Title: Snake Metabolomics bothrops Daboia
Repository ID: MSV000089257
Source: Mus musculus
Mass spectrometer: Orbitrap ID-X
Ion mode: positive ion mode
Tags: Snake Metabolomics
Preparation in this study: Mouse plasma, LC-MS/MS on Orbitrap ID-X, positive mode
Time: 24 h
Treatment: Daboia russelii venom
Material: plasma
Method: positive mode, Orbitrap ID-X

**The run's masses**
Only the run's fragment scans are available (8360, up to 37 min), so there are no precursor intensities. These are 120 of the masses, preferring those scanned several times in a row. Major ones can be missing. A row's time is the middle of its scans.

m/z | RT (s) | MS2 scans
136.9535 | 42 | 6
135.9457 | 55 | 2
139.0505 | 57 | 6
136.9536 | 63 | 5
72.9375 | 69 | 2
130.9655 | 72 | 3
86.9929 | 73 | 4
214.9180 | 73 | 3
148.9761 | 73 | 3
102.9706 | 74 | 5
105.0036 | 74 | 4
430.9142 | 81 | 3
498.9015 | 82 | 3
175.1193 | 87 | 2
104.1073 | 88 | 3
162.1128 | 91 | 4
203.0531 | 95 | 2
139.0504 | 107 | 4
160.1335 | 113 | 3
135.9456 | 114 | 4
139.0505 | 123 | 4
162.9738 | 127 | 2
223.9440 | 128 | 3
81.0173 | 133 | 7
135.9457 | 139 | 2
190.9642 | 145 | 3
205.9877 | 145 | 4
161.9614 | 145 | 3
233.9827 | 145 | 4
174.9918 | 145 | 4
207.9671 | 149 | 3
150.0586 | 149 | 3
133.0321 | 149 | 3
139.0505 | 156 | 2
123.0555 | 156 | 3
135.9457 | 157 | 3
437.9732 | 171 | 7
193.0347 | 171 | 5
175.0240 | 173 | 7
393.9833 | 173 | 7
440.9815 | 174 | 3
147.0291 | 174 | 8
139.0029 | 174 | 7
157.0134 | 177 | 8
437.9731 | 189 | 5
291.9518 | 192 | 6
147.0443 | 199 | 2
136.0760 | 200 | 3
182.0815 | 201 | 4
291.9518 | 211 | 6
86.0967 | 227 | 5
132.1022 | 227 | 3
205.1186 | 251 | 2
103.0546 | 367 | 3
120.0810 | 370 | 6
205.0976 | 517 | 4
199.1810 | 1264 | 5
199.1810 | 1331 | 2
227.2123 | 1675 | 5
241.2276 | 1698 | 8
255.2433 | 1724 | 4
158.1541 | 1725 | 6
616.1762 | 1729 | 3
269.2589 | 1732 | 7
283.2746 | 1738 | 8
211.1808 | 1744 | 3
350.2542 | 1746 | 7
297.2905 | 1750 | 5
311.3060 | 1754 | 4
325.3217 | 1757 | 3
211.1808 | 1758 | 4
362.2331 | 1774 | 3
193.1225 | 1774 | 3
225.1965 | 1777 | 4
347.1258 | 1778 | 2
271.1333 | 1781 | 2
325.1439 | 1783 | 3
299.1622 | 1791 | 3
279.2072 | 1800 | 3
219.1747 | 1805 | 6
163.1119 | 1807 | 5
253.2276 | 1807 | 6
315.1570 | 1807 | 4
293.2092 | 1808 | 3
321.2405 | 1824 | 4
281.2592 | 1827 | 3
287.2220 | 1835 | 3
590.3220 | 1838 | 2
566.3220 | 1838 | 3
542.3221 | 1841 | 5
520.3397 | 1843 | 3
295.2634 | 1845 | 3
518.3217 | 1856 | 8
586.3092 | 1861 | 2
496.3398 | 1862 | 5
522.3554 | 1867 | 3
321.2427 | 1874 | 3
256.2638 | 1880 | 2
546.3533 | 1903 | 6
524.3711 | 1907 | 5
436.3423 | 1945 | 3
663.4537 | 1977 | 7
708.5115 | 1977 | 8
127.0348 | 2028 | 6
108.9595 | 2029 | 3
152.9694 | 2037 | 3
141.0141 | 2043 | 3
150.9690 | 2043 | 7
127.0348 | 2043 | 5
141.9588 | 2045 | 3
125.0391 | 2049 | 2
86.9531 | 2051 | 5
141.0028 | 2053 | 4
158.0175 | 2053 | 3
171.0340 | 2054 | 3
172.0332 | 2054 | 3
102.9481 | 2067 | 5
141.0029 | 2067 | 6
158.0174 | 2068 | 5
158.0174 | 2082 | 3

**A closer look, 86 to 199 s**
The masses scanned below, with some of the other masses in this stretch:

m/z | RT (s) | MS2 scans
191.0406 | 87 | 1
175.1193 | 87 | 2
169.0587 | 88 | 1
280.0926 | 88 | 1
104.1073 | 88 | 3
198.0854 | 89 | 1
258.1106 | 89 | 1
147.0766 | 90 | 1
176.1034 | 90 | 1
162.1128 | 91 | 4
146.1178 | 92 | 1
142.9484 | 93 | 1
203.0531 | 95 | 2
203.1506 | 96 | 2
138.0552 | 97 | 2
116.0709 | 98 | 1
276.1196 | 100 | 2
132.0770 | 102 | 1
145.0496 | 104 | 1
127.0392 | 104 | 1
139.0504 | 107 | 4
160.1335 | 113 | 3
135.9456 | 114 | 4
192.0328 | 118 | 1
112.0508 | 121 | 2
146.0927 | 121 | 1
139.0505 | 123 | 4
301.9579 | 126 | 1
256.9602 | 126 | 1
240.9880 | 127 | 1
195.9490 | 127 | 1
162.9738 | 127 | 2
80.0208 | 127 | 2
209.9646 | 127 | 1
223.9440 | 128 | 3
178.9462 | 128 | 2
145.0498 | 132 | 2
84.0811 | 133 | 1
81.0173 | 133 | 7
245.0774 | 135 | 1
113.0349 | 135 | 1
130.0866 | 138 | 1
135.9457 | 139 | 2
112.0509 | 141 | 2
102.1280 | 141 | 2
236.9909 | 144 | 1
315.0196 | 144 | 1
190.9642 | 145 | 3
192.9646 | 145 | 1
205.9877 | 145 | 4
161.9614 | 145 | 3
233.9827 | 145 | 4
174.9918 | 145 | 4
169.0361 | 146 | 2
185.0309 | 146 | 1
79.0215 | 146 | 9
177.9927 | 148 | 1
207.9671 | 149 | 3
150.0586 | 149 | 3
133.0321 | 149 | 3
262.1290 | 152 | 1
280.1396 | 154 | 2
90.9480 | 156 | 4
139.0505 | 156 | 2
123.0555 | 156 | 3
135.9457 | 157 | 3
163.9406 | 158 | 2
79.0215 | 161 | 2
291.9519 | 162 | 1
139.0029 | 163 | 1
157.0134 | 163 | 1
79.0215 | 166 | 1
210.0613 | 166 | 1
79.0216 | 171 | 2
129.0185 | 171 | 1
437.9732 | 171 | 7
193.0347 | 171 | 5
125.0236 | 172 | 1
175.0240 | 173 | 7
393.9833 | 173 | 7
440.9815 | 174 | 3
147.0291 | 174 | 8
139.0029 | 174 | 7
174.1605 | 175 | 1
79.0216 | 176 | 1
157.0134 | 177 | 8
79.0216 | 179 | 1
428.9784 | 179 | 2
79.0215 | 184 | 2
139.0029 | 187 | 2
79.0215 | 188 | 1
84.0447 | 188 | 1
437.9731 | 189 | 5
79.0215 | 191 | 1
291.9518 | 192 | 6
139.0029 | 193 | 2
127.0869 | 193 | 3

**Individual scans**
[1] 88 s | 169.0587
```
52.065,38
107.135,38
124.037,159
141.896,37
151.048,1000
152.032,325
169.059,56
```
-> Best structure, with high confidence: Glutamine, NC(=O)CCC(N)C(=O)O (C5H10N2O3, [M+Na]+). Likely class: Carboxylic acids and derivatives.
Ranked candidates for C5H10N2O3 [M+Na]+: Glutamine, NC(=O)CCC(N)C(=O)O 94%; other 6%
Assigned peaks: m/z 169.059 C5H10N2NaO3+ (precursor); m/z 152.032 C5H7NNaO3+; m/z 151.048 C5H8N2NaO2+; m/z 124.037 C4H7NNaO2+

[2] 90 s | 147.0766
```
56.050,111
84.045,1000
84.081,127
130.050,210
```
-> Comes out with scan 1, and the two masses fit one molecule, C5H10N2O3, as [M+Na]+ there and [M+H]+ here. Putatively Glutamine (C5H10N2O3, [M+H]+): N=C(O)CCC(N)C(=O)O Stereochemistry is not determined.
Assigned peaks: m/z 130.050 C5H8NO3+; m/z 84.045 C4H6NO+; m/z 56.050 C3H6N+

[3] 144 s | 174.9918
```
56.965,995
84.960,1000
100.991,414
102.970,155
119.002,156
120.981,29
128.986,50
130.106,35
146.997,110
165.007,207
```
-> Reads as calcium adduct ion (CaC4H7O5+).

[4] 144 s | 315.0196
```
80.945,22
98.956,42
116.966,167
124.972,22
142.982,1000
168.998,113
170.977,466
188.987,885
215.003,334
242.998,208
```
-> Likely inorganic or metal-containing ion.

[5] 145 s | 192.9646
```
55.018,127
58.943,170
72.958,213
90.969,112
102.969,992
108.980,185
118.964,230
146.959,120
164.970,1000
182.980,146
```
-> Likely inorganic or metal-containing ion.

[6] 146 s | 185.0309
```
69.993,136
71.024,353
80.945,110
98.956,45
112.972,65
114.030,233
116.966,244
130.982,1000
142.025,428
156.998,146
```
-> C5H5N4O4+; most likely C5H4N4O4 as [M+H]+. No structure assigned. Much of the strong signal is not assigned to this ion.

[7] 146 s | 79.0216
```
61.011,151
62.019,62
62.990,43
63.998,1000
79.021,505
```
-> Best structure, with high confidence: Dimethyl sulfoxide, C[S+](C)[O-] (C2H6OS, [M+H]+).
Ranked candidates for C2H6OS [M+H]+: Dimethyl sulfoxide, C[S+](C)[O-] 90%; other 10%
Assigned peaks: m/z 79.021 C2H7OS+ (precursor); m/z 62.990 CH3OS+; m/z 61.011 C2H5S+

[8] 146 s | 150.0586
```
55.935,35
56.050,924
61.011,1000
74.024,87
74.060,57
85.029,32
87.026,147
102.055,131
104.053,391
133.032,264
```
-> Level 2: Methionine | C5H11NO2S | [M+H]+ | CSCCC(N)C(=O)O.
Assigned peaks: m/z 133.032 C5H9O2S+; m/z 104.053 C4H10NS+; m/z 102.055 C4H8NO2+; m/z 87.026 C4H7S+; m/z 85.029 C4H5O2+; m/z 74.060 C3H8NO+; m/z 74.024 C2H4NO2+; m/z 61.011 C2H5S+; m/z 56.050 C3H6N+

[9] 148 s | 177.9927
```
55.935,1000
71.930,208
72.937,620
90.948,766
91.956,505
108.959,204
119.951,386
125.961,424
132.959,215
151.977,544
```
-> Likely inorganic or metal-containing ion.

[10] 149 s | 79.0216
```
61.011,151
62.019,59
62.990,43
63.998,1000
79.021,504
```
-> Best structure, with high confidence: Dimethyl sulfoxide, C[S+](C)[O-] (C2H6OS, [M+H]+).
Ranked candidates for C2H6OS [M+H]+: Dimethyl sulfoxide, C[S+](C)[O-] 90%; other 10%
Assigned peaks: m/z 79.021 C2H7OS+ (precursor); m/z 62.990 CH3OS+; m/z 61.011 C2H5S+

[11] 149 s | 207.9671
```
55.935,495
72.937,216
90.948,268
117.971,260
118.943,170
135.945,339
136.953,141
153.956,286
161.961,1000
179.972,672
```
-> Likely inorganic or metal-containing ion.

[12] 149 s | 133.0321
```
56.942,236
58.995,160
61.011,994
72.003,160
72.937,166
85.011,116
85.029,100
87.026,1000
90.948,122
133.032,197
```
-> Elutes with scan 8, and the two masses fit one molecule, C5H11NO2S, as [M+H]+ there and [M+H-NH3]+ here. The ion is then C5H9O2S+.
Assigned peaks: m/z 133.032 C5H9O2S+ (precursor); m/z 87.026 C4H7S+; m/z 85.029 C4H5O2+; m/z 85.011 C4H5S+; m/z 61.011 C2H5S+; m/z 58.995 C2H3S+

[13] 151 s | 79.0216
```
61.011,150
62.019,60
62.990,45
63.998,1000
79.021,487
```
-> Best structure, with high confidence: Dimethyl sulfoxide, C[S+](C)[O-] (C2H6OS, [M+H]+).
Ranked candidates for C2H6OS [M+H]+: Dimethyl sulfoxide, C[S+](C)[O-] 90%; other 10%
Assigned peaks: m/z 79.021 C2H7OS+ (precursor); m/z 62.990 CH3OS+; m/z 61.011 C2H5S+

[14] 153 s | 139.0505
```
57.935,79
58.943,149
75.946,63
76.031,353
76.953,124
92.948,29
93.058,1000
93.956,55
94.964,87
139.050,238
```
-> C6H7N2O2+; most likely C6H6N2O2 as [M+H]+. No structure assigned.

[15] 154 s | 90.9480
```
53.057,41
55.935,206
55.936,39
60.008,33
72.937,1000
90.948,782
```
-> Likely inorganic or metal-containing ion. This scan alone may not settle the call.

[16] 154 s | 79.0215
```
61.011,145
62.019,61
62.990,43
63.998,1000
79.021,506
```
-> Best structure, with high confidence: Dimethyl sulfoxide, C[S+](C)[O-] (C2H6OS, [M+H]+).
Ranked candidates for C2H6OS [M+H]+: Dimethyl sulfoxide, C[S+](C)[O-] 90%; other 10%
Assigned peaks: m/z 79.021 C2H7OS+ (precursor); m/z 62.990 CH3OS+; m/z 61.011 C2H5S+

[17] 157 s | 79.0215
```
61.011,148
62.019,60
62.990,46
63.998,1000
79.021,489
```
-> Best structure, with high confidence: Dimethyl sulfoxide, C[S+](C)[O-] (C2H6OS, [M+H]+).
Ranked candidates for C2H6OS [M+H]+: Dimethyl sulfoxide, C[S+](C)[O-] 90%; other 10%
Assigned peaks: m/z 79.021 C2H7OS+ (precursor); m/z 62.990 CH3OS+; m/z 61.011 C2H5S+

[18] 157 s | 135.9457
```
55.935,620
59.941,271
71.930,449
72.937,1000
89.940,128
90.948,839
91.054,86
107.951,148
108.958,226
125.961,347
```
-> Likely inorganic or metal-containing ion.

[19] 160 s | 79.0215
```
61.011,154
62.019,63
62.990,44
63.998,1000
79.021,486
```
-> Best structure, with high confidence: Dimethyl sulfoxide, C[S+](C)[O-] (C2H6OS, [M+H]+).
Ranked candidates for C2H6OS [M+H]+: Dimethyl sulfoxide, C[S+](C)[O-] 90%; other 10%
Assigned peaks: m/z 79.021 C2H7OS+ (precursor); m/z 62.990 CH3OS+; m/z 61.011 C2H5S+

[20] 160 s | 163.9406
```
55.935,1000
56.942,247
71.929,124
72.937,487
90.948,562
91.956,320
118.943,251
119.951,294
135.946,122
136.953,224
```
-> Likely inorganic or metal-containing ion.

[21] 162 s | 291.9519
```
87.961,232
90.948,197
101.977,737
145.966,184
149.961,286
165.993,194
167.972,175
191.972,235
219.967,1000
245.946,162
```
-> Likely inorganic or metal-containing ion.

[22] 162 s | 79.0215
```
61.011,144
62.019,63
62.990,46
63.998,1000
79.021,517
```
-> Best structure, with high confidence: Dimethyl sulfoxide, C[S+](C)[O-] (C2H6OS, [M+H]+).
Ranked candidates for C2H6OS [M+H]+: Dimethyl sulfoxide, C[S+](C)[O-] 90%; other 10%
Assigned peaks: m/z 79.021 C2H7OS+ (precursor); m/z 62.990 CH3OS+; m/z 61.011 C2H5S+

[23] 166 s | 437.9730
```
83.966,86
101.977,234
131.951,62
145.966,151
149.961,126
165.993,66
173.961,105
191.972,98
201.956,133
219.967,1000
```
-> Likely inorganic or metal-containing ion.

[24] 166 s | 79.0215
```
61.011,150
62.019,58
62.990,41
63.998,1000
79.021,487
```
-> Best structure, with high confidence: Dimethyl sulfoxide, C[S+](C)[O-] (C2H6OS, [M+H]+).
Ranked candidates for C2H6OS [M+H]+: Dimethyl sulfoxide, C[S+](C)[O-] 90%; other 10%
Assigned peaks: m/z 79.021 C2H7OS+ (precursor); m/z 62.990 CH3OS+; m/z 61.011 C2H5S+

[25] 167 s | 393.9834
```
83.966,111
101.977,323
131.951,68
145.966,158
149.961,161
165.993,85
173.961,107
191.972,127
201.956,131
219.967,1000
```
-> Likely inorganic or metal-containing ion.

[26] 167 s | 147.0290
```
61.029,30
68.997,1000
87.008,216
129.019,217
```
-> [M+H]+ of C5H6O5, probably Acetonedicarboxylic acid, O=C(O)CC(=O)CC(=O)O.
Ranked candidates for C5H6O5 [M+H]+: Acetonedicarboxylic acid, O=C(O)CC(=O)CC(=O)O 79%; other 21%
Assigned peaks: m/z 129.019 C5H5O4+; m/z 87.008 C3H3O3+; m/z 68.997 C3HO2+

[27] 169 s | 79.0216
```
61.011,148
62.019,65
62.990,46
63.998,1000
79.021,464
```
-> Best structure, with high confidence: Dimethyl sulfoxide, C[S+](C)[O-] (C2H6OS, [M+H]+).
Ranked candidates for C2H6OS [M+H]+: Dimethyl sulfoxide, C[S+](C)[O-] 90%; other 10%
Assigned peaks: m/z 79.021 C2H7OS+ (precursor); m/z 62.990 CH3OS+; m/z 61.011 C2H5S+

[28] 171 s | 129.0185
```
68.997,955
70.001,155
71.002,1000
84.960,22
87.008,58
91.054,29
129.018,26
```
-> Composition C5H5O4+; not identified further. Another ion of the same compound would help confirm this. Much of the strong signal is not assigned to this ion.

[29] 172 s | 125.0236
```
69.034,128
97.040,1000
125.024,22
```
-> Tentative composition C6H5O3+. Much of the strong signal is not assigned to this ion.

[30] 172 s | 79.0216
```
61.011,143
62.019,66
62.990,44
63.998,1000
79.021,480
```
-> Best structure, with high confidence: Dimethyl sulfoxide, C[S+](C)[O-] (C2H6OS, [M+H]+).
Ranked candidates for C2H6OS [M+H]+: Dimethyl sulfoxide, C[S+](C)[O-] 90%; other 10%
Assigned peaks: m/z 79.021 C2H7OS+ (precursor); m/z 62.990 CH3OS+; m/z 61.011 C2H5S+

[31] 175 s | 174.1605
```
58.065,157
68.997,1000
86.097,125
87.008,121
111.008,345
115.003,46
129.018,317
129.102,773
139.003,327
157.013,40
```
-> Tentative composition C8H20N3O+. The call may need more than this one scan. Much of the strong signal is not assigned to this ion.

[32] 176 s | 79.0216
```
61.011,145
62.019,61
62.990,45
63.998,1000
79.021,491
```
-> Best structure, with high confidence: Dimethyl sulfoxide, C[S+](C)[O-] (C2H6OS, [M+H]+).
Ranked candidates for C2H6OS [M+H]+: Dimethyl sulfoxide, C[S+](C)[O-] 90%; other 10%
Assigned peaks: m/z 79.021 C2H7OS+ (precursor); m/z 62.990 CH3OS+; m/z 61.011 C2H5S+

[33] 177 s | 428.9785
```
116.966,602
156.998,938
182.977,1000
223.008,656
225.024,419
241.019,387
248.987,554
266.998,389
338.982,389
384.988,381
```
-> Losses from the precursor: CO2 to 384.988.

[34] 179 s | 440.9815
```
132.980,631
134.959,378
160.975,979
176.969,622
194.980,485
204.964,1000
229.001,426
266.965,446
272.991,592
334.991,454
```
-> Likely inorganic or metal-containing ion.

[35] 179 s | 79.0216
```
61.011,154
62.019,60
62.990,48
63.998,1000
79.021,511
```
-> Best structure, with high confidence: Dimethyl sulfoxide, C[S+](C)[O-] (C2H6OS, [M+H]+).
Ranked candidates for C2H6OS [M+H]+: Dimethyl sulfoxide, C[S+](C)[O-] 90%; other 10%
Assigned peaks: m/z 79.021 C2H7OS+ (precursor); m/z 62.990 CH3OS+; m/z 61.011 C2H5S+

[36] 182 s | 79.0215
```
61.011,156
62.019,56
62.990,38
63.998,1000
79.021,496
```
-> Best structure, with high confidence: Dimethyl sulfoxide, C[S+](C)[O-] (C2H6OS, [M+H]+).
Ranked candidates for C2H6OS [M+H]+: Dimethyl sulfoxide, C[S+](C)[O-] 90%; other 10%
Assigned peaks: m/z 79.021 C2H7OS+ (precursor); m/z 61.011 C2H5S+

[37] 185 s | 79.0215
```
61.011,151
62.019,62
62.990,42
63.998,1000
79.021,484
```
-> Best structure, with high confidence: Dimethyl sulfoxide, C[S+](C)[O-] (C2H6OS, [M+H]+).
Ranked candidates for C2H6OS [M+H]+: Dimethyl sulfoxide, C[S+](C)[O-] 90%; other 10%
Assigned peaks: m/z 79.021 C2H7OS+ (precursor); m/z 62.990 CH3OS+; m/z 61.011 C2H5S+

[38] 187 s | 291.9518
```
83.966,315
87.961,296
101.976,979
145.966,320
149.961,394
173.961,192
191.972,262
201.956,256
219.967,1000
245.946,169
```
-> Likely inorganic or metal-containing ion.

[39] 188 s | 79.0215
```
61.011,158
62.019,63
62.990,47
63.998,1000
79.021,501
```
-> Best structure, with high confidence: Dimethyl sulfoxide, C[S+](C)[O-] (C2H6OS, [M+H]+).
Ranked candidates for C2H6OS [M+H]+: Dimethyl sulfoxide, C[S+](C)[O-] 90%; other 10%
Assigned peaks: m/z 79.021 C2H7OS+ (precursor); m/z 62.990 CH3OS+; m/z 61.011 C2H5S+

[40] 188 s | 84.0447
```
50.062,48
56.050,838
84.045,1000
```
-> C4H6NO+; most likely C4H5NO as [M+H]+. No structure assigned. This scan alone may not settle the call.
Assigned peaks: m/z 84.045 C4H6NO+ (precursor); m/z 56.050 C3H6N+

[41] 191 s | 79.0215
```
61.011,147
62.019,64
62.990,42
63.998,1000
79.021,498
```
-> Best structure, with high confidence: Dimethyl sulfoxide, C[S+](C)[O-] (C2H6OS, [M+H]+).
Ranked candidates for C2H6OS [M+H]+: Dimethyl sulfoxide, C[S+](C)[O-] 90%; other 10%
Assigned peaks: m/z 79.021 C2H7OS+ (precursor); m/z 62.990 CH3OS+; m/z 61.011 C2H5S+

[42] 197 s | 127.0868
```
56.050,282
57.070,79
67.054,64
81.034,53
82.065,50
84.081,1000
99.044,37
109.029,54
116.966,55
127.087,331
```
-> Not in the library, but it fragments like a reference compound (C=CC(=O)NC(=O)C1CCCCN1) offset by -56.0262 = -C3H4O. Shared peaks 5, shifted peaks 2. Ion C6H11N2O+, neutral C6H10N2O. The scaffold is a hypothesis.
Assigned peaks: m/z 127.087 C6H11N2O+ (precursor); m/z 84.081 C5H10N+; m/z 82.065 C5H8N+; m/z 67.054 C5H7+; m/z 56.050 C3H6N+

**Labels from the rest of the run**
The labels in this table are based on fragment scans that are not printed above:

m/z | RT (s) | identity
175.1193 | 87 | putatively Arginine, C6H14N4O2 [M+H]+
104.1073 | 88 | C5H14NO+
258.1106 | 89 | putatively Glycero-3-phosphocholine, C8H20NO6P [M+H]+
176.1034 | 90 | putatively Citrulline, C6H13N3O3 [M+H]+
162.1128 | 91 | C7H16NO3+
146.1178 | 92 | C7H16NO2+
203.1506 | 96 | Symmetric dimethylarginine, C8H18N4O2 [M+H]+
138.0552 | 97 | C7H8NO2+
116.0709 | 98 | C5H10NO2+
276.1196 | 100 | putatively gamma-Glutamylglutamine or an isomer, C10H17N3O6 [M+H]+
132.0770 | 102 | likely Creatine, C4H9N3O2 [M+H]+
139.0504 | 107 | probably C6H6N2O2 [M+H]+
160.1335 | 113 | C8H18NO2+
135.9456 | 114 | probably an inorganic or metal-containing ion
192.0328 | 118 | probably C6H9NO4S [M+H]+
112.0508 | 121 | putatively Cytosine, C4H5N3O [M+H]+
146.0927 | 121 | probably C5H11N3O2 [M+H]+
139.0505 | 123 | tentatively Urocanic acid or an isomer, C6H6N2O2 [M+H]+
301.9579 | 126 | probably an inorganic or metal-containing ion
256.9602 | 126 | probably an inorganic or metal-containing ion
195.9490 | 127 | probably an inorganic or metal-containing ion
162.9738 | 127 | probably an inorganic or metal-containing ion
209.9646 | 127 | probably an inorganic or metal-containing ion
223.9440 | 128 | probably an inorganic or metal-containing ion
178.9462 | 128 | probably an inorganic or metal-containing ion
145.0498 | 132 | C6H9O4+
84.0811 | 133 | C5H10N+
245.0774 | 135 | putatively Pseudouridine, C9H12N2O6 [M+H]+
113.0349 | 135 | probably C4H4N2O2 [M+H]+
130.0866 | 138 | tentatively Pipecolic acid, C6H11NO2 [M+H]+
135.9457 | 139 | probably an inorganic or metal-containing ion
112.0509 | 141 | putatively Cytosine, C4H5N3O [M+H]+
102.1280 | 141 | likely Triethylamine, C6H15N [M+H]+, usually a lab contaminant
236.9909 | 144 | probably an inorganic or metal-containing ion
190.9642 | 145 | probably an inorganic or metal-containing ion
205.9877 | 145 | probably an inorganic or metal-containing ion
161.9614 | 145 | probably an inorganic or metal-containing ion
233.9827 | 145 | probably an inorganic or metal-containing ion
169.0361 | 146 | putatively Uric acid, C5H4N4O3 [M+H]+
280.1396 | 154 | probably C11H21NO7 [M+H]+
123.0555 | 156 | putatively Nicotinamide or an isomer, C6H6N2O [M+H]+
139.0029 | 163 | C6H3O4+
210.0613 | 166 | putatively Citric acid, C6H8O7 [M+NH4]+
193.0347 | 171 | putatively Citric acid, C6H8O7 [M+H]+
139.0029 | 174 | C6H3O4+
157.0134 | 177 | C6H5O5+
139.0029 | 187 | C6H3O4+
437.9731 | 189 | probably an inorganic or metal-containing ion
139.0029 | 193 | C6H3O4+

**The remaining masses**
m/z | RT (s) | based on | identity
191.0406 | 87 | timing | probably [M+2Na-H]+ of the molecule that gives 147.0766 (putatively Glutamine)
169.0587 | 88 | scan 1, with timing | probably [M+Na]+ of the molecule that gives 147.0766 (putatively Glutamine)
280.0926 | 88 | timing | probably [M+Na]+ of the molecule that gives 258.1106 (putatively Glycero-3-phosphocholine)
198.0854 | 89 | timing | probably [M+Na]+ of the molecule that gives 176.1034 (putatively Citrulline)
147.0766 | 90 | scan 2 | putatively Glutamine, C5H10N2O3 [M+H]+
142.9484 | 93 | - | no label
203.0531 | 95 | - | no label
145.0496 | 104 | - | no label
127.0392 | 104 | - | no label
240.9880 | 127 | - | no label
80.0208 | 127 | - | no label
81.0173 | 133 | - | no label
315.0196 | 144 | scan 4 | probably an inorganic or metal-containing ion
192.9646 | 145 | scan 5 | probably an inorganic or metal-containing ion
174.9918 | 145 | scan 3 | probably a calcium adduct ion
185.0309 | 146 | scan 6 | probably C5H4N4O4 [M+H]+ (the spectrum may be mixed)
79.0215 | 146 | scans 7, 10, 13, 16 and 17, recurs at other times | Dimethyl sulfoxide, C2H6OS [M+H]+, usually a lab contaminant (perhaps background, or a peak's tail)
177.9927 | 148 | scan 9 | probably an inorganic or metal-containing ion
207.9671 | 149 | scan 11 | probably an inorganic or metal-containing ion
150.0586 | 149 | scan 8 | putatively Methionine, C5H11NO2S [M+H]+
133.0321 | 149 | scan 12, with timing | probably [M+H-NH3]+ of the molecule that gives 150.0586 (putatively Methionine)
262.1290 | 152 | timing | probably [M+H-H2O]+ of the molecule that gives 280.1396 (C11H21NO7)
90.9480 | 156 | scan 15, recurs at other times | probably an inorganic or metal-containing ion (perhaps background, or a peak's tail)
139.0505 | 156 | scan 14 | probably C6H6N2O2 [M+H]+
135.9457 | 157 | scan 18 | probably an inorganic or metal-containing ion
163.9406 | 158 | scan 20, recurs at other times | probably an inorganic or metal-containing ion (perhaps background, or a peak's tail)
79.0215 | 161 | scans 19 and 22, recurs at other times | Dimethyl sulfoxide, C2H6OS [M+H]+, usually a lab contaminant (perhaps background, or a peak's tail)
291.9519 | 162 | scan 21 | probably an inorganic or metal-containing ion
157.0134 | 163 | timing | probably [M+H-2H2O]+ of the molecule that gives 210.0613 (putatively Citric acid)
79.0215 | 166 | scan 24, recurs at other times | Dimethyl sulfoxide, C2H6OS [M+H]+, usually a lab contaminant (perhaps background, or a peak's tail)
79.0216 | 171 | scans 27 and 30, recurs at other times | Dimethyl sulfoxide, C2H6OS [M+H]+, usually a lab contaminant (perhaps background, or a peak's tail)
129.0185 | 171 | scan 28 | probably C5H5O4+ (the spectrum may be mixed)
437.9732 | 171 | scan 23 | probably an inorganic or metal-containing ion
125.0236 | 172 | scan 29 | tentatively C6H5O3+ (the spectrum may be mixed)
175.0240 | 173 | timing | probably [M+H-H2O]+ of the molecule that gives 193.0347 (putatively Citric acid)
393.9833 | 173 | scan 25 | probably an inorganic or metal-containing ion
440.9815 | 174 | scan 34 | probably an inorganic or metal-containing ion
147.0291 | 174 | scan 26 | likely Acetonedicarboxylic acid, C5H6O5 [M+H]+
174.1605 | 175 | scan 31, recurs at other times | tentatively C8H20N3O+ (the spectrum may be mixed) (perhaps background, or a peak's tail)
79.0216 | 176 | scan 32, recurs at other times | Dimethyl sulfoxide, C2H6OS [M+H]+, usually a lab contaminant (perhaps background, or a peak's tail)
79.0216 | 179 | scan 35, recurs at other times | Dimethyl sulfoxide, C2H6OS [M+H]+, usually a lab contaminant (perhaps background, or a peak's tail)
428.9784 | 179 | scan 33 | no label
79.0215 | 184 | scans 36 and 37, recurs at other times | Dimethyl sulfoxide, C2H6OS [M+H]+, usually a lab contaminant (perhaps background, or a peak's tail)
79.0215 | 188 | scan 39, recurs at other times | Dimethyl sulfoxide, C2H6OS [M+H]+, usually a lab contaminant (perhaps background, or a peak's tail)
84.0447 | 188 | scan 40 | probably C4H5NO [M+H]+
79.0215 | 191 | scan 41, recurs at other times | Dimethyl sulfoxide, C2H6OS [M+H]+, usually a lab contaminant (perhaps background, or a peak's tail)
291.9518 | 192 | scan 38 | probably an inorganic or metal-containing ion
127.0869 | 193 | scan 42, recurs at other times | C6H11N2O+ (perhaps background, or a peak's tail)

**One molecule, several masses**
- At 89 s, 2 masses probably come from one molecule, putatively Glycero-3-phosphocholine (C8H20NO6P): 258.1106 [M+H]+ and 280.0926 [M+Na]+.
- At 90 s, 3 masses probably come from one molecule, putatively Glutamine (C5H10N2O3): 147.0766 [M+H]+, 169.0587 [M+Na]+ and 191.0406 [M+2Na-H]+.
- At 90 s, 2 masses probably come from one molecule, putatively Citrulline (C6H13N3O3): 176.1034 [M+H]+ and 198.0854 [M+Na]+.
- At 149 s, 2 masses probably come from one molecule, putatively Methionine (C5H11NO2S): 150.0586 [M+H]+ and 133.0321 [M+H-NH3]+.
- At 154 s, 2 masses probably come from one molecule, C11H21NO7: 280.1396 [M+H]+ and 262.1290 [M+H-H2O]+.
- At 166 s, 2 masses probably come from one molecule, putatively Citric acid (C6H8O7): 210.0613 [M+NH4]+ and 157.0134 [M+H-2H2O]+.
- At 171 s, 2 masses probably come from one molecule, putatively Citric acid (C6H8O7): 193.0347 [M+H]+ and 175.0240 [M+H-H2O]+.